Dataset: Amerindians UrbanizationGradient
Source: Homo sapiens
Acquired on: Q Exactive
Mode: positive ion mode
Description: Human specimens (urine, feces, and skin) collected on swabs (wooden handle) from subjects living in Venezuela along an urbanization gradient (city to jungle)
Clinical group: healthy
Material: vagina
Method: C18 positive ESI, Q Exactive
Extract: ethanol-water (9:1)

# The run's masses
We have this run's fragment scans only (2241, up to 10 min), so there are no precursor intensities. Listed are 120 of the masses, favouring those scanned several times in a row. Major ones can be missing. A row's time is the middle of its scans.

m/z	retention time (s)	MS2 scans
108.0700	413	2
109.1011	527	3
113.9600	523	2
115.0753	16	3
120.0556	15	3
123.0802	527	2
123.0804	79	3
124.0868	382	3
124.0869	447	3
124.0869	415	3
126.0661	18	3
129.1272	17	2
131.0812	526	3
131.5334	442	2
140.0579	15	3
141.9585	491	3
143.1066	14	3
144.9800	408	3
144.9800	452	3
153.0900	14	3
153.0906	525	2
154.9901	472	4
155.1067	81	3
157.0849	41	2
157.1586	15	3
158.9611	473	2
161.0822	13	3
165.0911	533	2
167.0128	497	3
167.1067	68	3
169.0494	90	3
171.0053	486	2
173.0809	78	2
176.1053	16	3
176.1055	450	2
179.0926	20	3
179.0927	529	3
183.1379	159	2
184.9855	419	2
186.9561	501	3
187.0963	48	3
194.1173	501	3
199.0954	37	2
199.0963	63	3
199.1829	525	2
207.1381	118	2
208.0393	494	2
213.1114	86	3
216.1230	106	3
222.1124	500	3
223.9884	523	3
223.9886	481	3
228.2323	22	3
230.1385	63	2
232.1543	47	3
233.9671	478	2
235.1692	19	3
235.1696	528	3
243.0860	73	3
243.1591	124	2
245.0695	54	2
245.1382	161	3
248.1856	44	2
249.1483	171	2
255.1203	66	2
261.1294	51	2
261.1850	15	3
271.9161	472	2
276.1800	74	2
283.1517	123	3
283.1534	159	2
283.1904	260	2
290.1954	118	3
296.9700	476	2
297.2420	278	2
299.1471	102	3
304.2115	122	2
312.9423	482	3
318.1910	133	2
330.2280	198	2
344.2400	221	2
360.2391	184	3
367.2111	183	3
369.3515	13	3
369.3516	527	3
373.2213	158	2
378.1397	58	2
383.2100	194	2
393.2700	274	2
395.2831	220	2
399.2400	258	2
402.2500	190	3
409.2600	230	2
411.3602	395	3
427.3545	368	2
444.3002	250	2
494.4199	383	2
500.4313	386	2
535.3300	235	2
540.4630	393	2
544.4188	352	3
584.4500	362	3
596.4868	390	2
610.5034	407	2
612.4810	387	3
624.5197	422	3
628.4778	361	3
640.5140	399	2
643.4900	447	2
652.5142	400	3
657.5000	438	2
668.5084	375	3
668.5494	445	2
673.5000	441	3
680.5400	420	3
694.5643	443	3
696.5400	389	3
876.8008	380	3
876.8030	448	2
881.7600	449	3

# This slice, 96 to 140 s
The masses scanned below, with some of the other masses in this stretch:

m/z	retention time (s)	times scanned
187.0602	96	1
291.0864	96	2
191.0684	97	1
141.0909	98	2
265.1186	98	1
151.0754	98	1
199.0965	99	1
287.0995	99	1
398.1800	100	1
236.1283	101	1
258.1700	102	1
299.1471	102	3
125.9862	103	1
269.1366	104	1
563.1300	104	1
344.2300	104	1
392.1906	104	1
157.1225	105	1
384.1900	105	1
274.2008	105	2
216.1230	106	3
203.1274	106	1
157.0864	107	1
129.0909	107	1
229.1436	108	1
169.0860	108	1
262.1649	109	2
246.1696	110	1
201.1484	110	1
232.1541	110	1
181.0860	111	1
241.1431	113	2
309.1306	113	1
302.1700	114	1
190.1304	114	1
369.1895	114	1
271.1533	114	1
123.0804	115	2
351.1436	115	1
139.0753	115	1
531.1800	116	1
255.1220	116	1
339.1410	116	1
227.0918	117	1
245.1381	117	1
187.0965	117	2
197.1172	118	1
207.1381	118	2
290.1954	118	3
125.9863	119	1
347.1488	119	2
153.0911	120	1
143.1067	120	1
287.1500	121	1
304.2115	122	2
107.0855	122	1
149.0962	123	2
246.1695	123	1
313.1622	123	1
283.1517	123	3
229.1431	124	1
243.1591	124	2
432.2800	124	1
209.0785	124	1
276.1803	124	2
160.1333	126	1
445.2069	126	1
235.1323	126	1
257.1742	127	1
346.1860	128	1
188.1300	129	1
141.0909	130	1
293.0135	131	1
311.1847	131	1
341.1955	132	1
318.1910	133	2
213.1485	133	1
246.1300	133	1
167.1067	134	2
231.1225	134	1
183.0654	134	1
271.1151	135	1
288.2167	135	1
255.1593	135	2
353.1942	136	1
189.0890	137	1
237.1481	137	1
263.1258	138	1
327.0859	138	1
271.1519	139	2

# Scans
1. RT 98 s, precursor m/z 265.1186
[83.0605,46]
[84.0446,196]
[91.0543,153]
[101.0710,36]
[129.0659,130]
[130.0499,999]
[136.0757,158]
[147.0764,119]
Level 2: Phenylacetylglutamine | C13H16N2O4 | [M+H]+ | NC(=O)CCC(NC(=O)Cc1ccccc1)C(=O)O. Compound class: Organic acids and derivatives > Carboxylic acids and derivatives.

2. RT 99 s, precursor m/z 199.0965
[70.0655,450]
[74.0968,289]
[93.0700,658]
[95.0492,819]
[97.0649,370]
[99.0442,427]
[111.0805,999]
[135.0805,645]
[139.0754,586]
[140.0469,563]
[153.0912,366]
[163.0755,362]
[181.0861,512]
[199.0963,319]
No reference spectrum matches. No confident formula. Mass differences fit H2O to 181.0861, 2 H2O to 163.0755, CH2O2 to 153.0912, C2H4O2 to 139.0754. Low-mass fragments fit 111.0805 C7H11O+, 99.0442 C5H7O2+, 95.0492 C6H7O+, 93.0700 C7H9+, 70.0655 C4H8N+. Commonly read as 70.0655 (proline immonium), though other structures fit.

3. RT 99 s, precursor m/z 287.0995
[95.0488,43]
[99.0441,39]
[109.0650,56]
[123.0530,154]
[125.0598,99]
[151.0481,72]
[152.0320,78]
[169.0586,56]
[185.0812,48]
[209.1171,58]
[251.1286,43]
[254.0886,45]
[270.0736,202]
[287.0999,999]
Appears at about the same time as scan 1, and together they fit one molecule, C13H16N2O4, as [M+H]+ there and [M+Na]+ here. [M+Na]+ of C13H16N2O4; probably Phenylacetylglutamine, NC(=O)CCC(NC(=O)Cc1ccccc1)C(=O)O or a near isomer. (p = 0.89). Likely class: Carboxylic acids and derivatives.
Ranked candidates for C13H16N2O4 [M+Na]+: Phenylacetylglutamine, NC(=O)CCC(NC(=O)Cc1ccccc1)C(=O)O (0.33) | something else (0.67)

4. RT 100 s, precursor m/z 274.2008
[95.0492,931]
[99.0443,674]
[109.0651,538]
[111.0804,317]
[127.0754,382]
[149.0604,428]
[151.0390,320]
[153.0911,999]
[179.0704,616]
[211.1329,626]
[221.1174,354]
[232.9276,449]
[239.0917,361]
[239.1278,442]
Ion formula C14H28NO4+; adduct and structure open. A better scan would help confirm this. (p = 0.93)

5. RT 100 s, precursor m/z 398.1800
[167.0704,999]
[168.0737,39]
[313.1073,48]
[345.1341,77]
Likely formula C19H24O8 ([M+NH4]+, ion C19H28NO8+). (p = 0.90).
Ranked candidates for C19H24O8 [M+NH4]+: 1,2-bis(4-hydroxy-3,5-dimethoxyphenyl)propane-1,3-diol, COc1cc(C(O)C(CO)c2cc(OC)c(O)c(OC)c2)cc(OC)c1O (0.15) | COc1cc(CO)ccc1OC(CO)C(O)c1cc(OC)c(O)c(OC)c1 (0.04) | something else (0.81)

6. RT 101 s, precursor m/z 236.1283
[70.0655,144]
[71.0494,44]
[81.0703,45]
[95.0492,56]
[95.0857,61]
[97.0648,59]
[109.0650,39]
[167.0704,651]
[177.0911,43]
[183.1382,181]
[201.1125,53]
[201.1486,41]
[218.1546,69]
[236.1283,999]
Best ion formula, uncertain: C13H18NO3+. (p = 0.88)

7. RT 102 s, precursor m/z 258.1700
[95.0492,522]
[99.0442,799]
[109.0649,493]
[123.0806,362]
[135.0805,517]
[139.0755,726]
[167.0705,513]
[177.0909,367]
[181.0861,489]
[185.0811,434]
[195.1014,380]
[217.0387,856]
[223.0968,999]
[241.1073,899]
Fragments: 185.0811 C9H13O4+, 181.0861 C10H13O3+, 139.0755 C8H11O2+, 109.0649 C7H9O+, 99.0442 C5H7O2+, 95.0492 C6H7O+. Likely formula C13H20O4 ([M+NH4]+, ion C13H24NO4+). (p = 0.80)

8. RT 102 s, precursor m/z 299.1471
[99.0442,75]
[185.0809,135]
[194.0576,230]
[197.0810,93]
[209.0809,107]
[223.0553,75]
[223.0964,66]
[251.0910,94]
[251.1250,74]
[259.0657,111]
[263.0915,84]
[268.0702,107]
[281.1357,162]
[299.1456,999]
Ion formula C13H24NaO6+; adduct and structure open. A better scan would help confirm this.

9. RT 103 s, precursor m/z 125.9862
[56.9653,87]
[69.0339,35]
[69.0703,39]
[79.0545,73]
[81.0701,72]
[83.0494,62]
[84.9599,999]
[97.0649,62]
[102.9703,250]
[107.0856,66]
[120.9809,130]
Probably not a sample metabolite as such: calcium adduct ion, CaC3H4NO2+. (p = 0.65)

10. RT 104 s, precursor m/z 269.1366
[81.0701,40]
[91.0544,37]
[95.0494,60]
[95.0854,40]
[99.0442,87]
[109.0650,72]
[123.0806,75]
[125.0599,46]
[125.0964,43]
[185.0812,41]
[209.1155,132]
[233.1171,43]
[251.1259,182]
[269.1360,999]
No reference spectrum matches. No confident formula. Mass differences fit H2O to 251.1259, C2H4O2 to 209.1155. Low-mass fragments fit 125.0599 C7H9O2+, 109.0650 C7H9O+, 99.0442 C5H7O2+, 95.0494 C6H7O+, 81.0701 C6H9+.

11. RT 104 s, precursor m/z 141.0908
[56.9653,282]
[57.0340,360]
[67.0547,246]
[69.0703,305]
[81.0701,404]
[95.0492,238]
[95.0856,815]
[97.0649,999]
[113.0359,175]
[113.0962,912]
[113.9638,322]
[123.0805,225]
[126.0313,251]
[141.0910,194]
Fragment formulas: 113.0962 C7H13O+, 97.0649 C6H9O+. Likely formula C8H12O2 ([M+H]+, ion C8H13O2+). (p = 0.74)

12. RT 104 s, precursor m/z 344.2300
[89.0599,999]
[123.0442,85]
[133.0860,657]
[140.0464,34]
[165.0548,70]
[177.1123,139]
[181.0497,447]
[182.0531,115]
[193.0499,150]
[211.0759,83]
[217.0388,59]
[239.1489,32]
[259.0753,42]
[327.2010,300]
[M+NH4]+ of C14H30O8, probably heptaethylene glycol, OCCOCCOCCOCCOCCOCCOCCO. (p = 0.78).
Ranked candidates for C14H30O8 [M+NH4]+: heptaethylene glycol, OCCOCCOCCOCCOCCOCCOCCO (0.78) | something else (0.22)

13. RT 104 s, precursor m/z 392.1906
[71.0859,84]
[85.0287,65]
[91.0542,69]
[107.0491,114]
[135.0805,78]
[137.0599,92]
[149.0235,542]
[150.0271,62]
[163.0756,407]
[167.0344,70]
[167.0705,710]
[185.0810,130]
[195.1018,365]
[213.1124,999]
[M+NH4]+ of C17H26O9; a weak lead is Dihydrosyringin, COc1cc(CCCO)cc(OC)c1OC1OC(CO)C(O)C(O)C1O or something close to it. (p = 0.61) Likely class: Organooxygen compounds.

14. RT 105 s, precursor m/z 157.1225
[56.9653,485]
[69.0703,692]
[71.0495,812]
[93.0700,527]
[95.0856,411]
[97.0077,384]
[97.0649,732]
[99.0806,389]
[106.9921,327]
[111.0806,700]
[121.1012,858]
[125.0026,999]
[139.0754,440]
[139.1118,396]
Peaks explained: 97.0649 C6H9O+, 71.0495 C4H7O+. Likely formula C9H16O2 ([M+H]+, ion C9H17O2+). (p = 0.94)

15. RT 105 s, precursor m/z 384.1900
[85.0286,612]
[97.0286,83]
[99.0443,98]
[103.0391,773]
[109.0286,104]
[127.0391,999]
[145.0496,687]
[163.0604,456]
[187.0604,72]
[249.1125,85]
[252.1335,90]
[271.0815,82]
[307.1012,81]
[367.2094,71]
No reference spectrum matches. No confident formula. Low-mass fragments fit 127.0391 C6H7O3+, 109.0286 C6H5O2+, 103.0391 C4H7O3+, 99.0443 C5H7O2+, 85.0286 C4H5O2+.

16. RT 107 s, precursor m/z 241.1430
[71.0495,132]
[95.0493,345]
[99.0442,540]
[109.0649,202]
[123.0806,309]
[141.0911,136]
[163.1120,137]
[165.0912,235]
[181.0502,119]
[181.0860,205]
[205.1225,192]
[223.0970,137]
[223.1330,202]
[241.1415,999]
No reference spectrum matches. Candidate ion formulas, none certain: C13H21O4+, score 0.86. If right, neutral C13H20O4, [M+H]+. Mass differences fit H2O to 223.1330, 2 H2O to 205.1225. Low-mass fragments fit 163.1120 C11H15O+, 141.0911 C8H13O2+, 109.0649 C7H9O+, 99.0442 C5H7O2+, 95.0493 C6H7O+.

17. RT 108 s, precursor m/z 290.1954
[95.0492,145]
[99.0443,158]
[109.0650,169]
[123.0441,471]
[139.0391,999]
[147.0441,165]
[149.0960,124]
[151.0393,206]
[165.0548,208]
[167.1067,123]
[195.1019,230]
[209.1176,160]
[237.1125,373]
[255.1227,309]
Best ion formula, uncertain: C14H28NO5+. A better scan would help confirm this. (p = 0.78)

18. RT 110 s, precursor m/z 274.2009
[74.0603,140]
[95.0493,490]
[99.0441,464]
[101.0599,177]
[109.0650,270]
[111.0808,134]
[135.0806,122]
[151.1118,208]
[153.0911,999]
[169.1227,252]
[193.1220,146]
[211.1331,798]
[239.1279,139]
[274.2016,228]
Ion formula C14H28NO4+; adduct and structure open. A better scan would help confirm this. (p = 0.94)

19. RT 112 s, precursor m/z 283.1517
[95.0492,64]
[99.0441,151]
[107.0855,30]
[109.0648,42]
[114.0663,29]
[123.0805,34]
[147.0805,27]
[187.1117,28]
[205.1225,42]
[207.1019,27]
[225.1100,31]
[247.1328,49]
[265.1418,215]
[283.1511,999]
Best ion formula, uncertain: C13H24NaO5+. A better scan would help confirm this. (p = 0.85)

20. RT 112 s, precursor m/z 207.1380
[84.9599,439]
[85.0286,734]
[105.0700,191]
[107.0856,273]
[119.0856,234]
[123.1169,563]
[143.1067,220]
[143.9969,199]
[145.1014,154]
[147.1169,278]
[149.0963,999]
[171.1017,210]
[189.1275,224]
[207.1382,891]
Assigned ions: 189.1275 C13H17O+, 147.1169 C11H15+, 123.1169 C9H15+, 119.0856 C9H11+, 107.0856 C8H11+, 85.0286 C4H5O2+. Likely formula C13H18O2 ([M+H]+, ion C13H19O2+). (p = 0.87)

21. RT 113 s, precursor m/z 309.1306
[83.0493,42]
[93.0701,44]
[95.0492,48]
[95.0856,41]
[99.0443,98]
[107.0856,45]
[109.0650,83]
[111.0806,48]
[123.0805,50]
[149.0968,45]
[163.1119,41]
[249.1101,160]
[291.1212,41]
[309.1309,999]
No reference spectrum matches. No confident formula. Mass differences fit H2O to 291.1212, C2H4O2 to 249.1101. Low-mass fragments fit 111.0806 C7H11O+, 109.0650 C7H9O+, 107.0856 C8H11+, 99.0443 C5H7O2+, 95.0492 C6H7O+.

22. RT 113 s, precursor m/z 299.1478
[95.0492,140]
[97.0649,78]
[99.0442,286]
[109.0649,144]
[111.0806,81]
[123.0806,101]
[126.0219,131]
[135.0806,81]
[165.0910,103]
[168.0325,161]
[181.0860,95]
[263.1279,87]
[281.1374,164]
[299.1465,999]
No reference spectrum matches. No confident formula. Mass differences fit H2O to 281.1374, 2 H2O to 263.1279. Low-mass fragments fit 111.0806 C7H11O+, 109.0649 C7H9O+, 99.0442 C5H7O2+, 97.0649 C6H9O+, 95.0492 C6H7O+.

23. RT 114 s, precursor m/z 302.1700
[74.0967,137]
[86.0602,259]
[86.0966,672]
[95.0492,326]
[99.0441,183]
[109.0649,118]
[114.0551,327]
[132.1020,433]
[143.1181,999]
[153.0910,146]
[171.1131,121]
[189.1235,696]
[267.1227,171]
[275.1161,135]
Assigned product ions: 189.1235 C8H17N2O3+, 143.1181 C7H15N2O+, 132.1020 C6H14NO2+, 114.0551 C5H8NO2+, 95.0492 C6H7O+, 86.0966 C5H12N+. Likely formula C13H23N3O5 ([M+H]+, ion C13H24N3O5+). (p = 0.72)

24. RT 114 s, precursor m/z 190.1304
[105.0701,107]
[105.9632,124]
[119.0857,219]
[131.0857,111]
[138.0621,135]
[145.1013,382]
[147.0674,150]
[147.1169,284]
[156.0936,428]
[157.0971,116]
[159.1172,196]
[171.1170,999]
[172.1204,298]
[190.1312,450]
Best ion formula, uncertain: C13H17O+. The selected precursor is its M+1 isotope peak. (p = 0.84)

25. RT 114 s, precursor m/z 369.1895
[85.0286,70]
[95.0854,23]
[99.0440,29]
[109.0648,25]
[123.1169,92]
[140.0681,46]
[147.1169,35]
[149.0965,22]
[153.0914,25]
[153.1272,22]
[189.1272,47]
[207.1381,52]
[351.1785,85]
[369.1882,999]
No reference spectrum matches. Candidate ion formulas, none certain: C13H30N4O6P+, score 0.11; C18H26N4NaO3+, score 0.10. Mass differences fit H2O to 351.1785, C6H10O5 to 207.1381, C6H12O6 to 189.1272. Low-mass fragments fit 147.1169 C11H15+, 123.1169 C9H15+, 109.0648 C7H9O+, 99.0440 C5H7O2+, 85.0286 C4H5O2+.

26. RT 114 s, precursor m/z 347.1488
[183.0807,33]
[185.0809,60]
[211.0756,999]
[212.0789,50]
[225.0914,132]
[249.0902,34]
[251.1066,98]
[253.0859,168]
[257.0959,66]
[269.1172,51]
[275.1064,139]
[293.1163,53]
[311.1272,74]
Assigned ions: 275.1064 C19H15O2+, 253.0859 C16H13O3+, 225.0914 C15H13O2+, 211.0756 C14H11O2+. [M+H]+ of C19H22O6; a weak lead is Oc1ccc2cc1-c1cc(ccc1O)CC(O)C(O)CC(O)C(O)C2 or something close to it. (p = 0.51).
Ranked candidates for C19H22O6 [M+H]+: Oc1ccc2cc1-c1cc(ccc1O)CC(O)C(O)CC(O)C(O)C2 (0.35) | Oc1ccc2cc1-c1cc(ccc1O)CC(O)C(O)C(O)CC(O)C2 (0.11) | something else (0.54)

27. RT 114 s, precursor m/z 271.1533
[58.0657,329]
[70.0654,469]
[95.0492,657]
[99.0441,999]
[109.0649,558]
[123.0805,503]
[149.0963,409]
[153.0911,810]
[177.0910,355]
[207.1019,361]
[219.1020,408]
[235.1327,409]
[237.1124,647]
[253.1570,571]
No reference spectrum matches. No confident formula. Mass differences fit 2 H2O to 235.1327. Low-mass fragments fit 109.0649 C7H9O+, 99.0441 C5H7O2+, 95.0492 C6H7O+, 70.0654 C4H8N+, 58.0657 C3H8N+. Commonly read as 70.0654 (proline immonium), though other structures fit.

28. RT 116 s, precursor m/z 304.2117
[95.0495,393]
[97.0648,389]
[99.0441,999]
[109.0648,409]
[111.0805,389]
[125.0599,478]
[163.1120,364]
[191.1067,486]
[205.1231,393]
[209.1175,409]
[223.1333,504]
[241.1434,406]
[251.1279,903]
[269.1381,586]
A weak lead: CAR 8:0;O, C15H29NO5, [M+H]+. A better scan would help confirm this. (p = 0.69)

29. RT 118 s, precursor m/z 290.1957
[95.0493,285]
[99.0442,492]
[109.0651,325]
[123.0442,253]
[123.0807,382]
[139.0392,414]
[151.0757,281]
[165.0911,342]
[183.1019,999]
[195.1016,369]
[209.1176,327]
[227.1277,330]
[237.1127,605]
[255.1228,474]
Best ion formula, uncertain: C14H28NO5+. A better scan would help confirm this. (p = 0.80)

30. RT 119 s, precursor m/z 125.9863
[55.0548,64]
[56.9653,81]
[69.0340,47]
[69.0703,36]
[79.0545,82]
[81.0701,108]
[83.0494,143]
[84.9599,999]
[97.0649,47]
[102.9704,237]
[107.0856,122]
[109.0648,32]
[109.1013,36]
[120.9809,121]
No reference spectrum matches. No confident formula.

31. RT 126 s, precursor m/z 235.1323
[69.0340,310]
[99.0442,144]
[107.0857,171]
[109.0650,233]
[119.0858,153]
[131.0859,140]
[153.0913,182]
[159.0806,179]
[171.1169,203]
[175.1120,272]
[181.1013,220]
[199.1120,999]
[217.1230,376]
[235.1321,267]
Assigned ions: 217.1230 C14H17O2+, 199.1120 C14H15O+, 69.0340 C4H5O+. Level 3: related to the [M+H]+ ion of Rupestonic acid, C=C(C(=O)O)C1CCC(C)C2CC(=O)C(C)=C2C1, with -CH2 (-14.0157 Da). So [M+H]+ of C14H18O3. The link is tentative.

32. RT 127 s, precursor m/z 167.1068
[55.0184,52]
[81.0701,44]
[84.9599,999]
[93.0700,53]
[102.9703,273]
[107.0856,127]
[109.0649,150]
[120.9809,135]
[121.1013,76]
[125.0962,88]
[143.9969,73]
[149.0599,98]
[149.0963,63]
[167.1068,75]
Likely formula C10H14O2 ([M+H]+, ion C10H15O2+). Much of the strong signal is not assigned to this ion.

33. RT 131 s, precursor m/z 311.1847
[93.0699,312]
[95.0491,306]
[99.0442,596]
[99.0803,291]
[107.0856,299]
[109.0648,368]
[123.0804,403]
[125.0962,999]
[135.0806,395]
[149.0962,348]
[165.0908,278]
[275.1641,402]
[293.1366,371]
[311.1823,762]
Best ion formula, uncertain: C17H27O5+. A better scan would help confirm this. (p = 0.87)

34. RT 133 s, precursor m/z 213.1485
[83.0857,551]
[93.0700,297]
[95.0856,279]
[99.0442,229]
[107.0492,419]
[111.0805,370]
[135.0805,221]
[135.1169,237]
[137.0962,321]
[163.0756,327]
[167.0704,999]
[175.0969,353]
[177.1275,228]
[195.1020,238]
Likely formula C12H20O3 ([M+H]+, ion C12H21O3+). (p = 0.94)

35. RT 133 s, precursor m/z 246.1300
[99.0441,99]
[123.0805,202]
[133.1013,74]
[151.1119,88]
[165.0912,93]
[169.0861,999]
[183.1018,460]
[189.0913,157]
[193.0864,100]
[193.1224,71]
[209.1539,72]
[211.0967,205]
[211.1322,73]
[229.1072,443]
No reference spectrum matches. No confident formula.

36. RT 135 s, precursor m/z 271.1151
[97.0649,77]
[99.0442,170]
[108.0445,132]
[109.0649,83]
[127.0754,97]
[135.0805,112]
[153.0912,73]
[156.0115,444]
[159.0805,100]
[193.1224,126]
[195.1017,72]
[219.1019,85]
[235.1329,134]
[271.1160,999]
Ion formula C11H20NaO6+; adduct and structure open. This ion alone may not settle the call. (p = 0.98)

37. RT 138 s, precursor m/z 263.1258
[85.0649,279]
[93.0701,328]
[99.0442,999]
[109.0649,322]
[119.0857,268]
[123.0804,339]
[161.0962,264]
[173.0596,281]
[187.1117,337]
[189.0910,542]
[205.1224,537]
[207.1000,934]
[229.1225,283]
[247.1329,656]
Ion formula C13H20NaO4+; adduct and structure open. This ion alone may not settle the call. (p = 0.91)

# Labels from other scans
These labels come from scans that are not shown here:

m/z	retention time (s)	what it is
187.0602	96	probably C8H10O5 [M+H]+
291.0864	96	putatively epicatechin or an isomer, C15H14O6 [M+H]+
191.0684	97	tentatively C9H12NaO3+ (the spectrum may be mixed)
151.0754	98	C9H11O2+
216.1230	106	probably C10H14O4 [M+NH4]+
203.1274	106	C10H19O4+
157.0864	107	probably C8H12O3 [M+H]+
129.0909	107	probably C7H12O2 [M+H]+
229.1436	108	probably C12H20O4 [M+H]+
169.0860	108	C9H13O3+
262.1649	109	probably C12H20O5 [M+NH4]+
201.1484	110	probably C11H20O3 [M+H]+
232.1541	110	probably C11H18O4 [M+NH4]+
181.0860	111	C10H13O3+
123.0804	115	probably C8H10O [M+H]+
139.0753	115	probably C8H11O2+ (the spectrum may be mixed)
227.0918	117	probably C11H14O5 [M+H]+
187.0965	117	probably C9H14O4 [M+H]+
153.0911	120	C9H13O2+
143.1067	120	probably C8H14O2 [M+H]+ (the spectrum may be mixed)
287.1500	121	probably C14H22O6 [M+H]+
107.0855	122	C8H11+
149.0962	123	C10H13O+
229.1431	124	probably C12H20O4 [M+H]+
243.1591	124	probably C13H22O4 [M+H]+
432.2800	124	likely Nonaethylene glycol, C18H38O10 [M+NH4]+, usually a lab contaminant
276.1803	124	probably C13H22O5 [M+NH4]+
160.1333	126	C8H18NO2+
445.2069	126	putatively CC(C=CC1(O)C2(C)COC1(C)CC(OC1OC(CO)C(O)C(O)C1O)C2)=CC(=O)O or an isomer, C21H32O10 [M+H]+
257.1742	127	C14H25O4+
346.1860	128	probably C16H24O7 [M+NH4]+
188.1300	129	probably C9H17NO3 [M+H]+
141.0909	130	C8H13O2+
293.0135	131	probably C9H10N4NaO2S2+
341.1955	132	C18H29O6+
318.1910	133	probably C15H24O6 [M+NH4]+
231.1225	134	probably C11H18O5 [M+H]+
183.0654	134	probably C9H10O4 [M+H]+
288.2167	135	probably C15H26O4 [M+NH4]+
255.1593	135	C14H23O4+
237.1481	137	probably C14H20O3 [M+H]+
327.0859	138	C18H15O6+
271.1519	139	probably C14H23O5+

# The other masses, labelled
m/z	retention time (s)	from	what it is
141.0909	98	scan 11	probably C8H12O2 [M+H]+
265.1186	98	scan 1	putatively Phenylacetylglutamine, C13H16N2O4 [M+H]+
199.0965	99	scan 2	unlabelled
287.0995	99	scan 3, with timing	probably [M+Na]+ of the molecule that gives 265.1186 (putatively Phenylacetylglutamine)
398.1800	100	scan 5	probably C19H24O8 [M+NH4]+
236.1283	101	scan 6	tentatively C13H18NO3+
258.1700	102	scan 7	probably C13H20O4 [M+NH4]+
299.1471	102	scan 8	probably C13H24NaO6+
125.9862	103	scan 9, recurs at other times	probably a calcium adduct ion (perhaps background, or a peak's tail)
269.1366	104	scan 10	unlabelled
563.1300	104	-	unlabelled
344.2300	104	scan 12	likely heptaethylene glycol, C14H30O8 [M+NH4]+, usually a lab contaminant
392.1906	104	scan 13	tentatively Dihydrosyringin or an isomer, C17H26O9 [M+NH4]+
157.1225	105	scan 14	probably C9H16O2 [M+H]+
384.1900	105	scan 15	unlabelled
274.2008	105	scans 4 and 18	probably C14H28NO4+
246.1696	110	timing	probably [M+NH4]+ of the molecule that gives 229.1436 (C12H20O4)
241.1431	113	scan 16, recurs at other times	unlabelled (perhaps background, or a peak's tail)
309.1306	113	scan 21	unlabelled
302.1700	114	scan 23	probably C13H23N3O5 [M+H]+
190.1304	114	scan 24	perhaps an isotope peak of C13H17O+
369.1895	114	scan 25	unlabelled
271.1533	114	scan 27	unlabelled
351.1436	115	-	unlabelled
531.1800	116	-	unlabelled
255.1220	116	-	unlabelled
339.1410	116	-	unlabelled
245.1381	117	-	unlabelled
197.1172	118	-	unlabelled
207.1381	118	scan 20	probably C13H18O2 [M+H]+
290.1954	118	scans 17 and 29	tentatively C14H28NO5+
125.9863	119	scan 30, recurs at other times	unlabelled (perhaps background, or a peak's tail)
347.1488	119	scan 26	tentatively Oc1ccc2cc1-c1cc(ccc1O)CC(O)C(O)CC(O)C(O)C2 or an isomer, C19H22O6 [M+H]+
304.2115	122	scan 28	tentatively CAR 8:0;O, C15H29NO5 [M+H]+
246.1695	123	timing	probably [M+NH4]+ of the molecule that gives 229.1431 (C12H20O4)
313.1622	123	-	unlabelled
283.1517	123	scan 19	tentatively C13H24NaO5+
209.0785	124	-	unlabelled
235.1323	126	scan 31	probably C14H18O3 [M+H]+
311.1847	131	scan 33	tentatively C17H27O5+
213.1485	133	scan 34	probably C12H20O3 [M+H]+
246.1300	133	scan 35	unlabelled
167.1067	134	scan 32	probably C10H14O2 [M+H]+ (the spectrum may be mixed)
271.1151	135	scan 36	probably C11H20NaO6+
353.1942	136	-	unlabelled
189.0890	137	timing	probably [M+Na]+ of the molecule that gives 167.1067 (C10H14O2)
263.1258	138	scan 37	probably C13H20NaO4+

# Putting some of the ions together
- At 98 s, 2 masses probably come from one molecule, putatively Phenylacetylglutamine (C13H16N2O4): 265.1186 [M+H]+ and 287.0995 [M+Na]+.
- At 108 s, 2 masses probably come from one molecule, C12H20O4: 229.1436 [M+H]+ and 246.1696 [M+NH4]+.
- At 124 s, 2 masses probably come from one molecule, C12H20O4: 229.1431 [M+H]+ and 246.1695 [M+NH4]+.
- At 134 s, 2 masses probably come from one molecule, C10H14O2: 167.1067 [M+H]+ and 189.0890 [M+Na]+.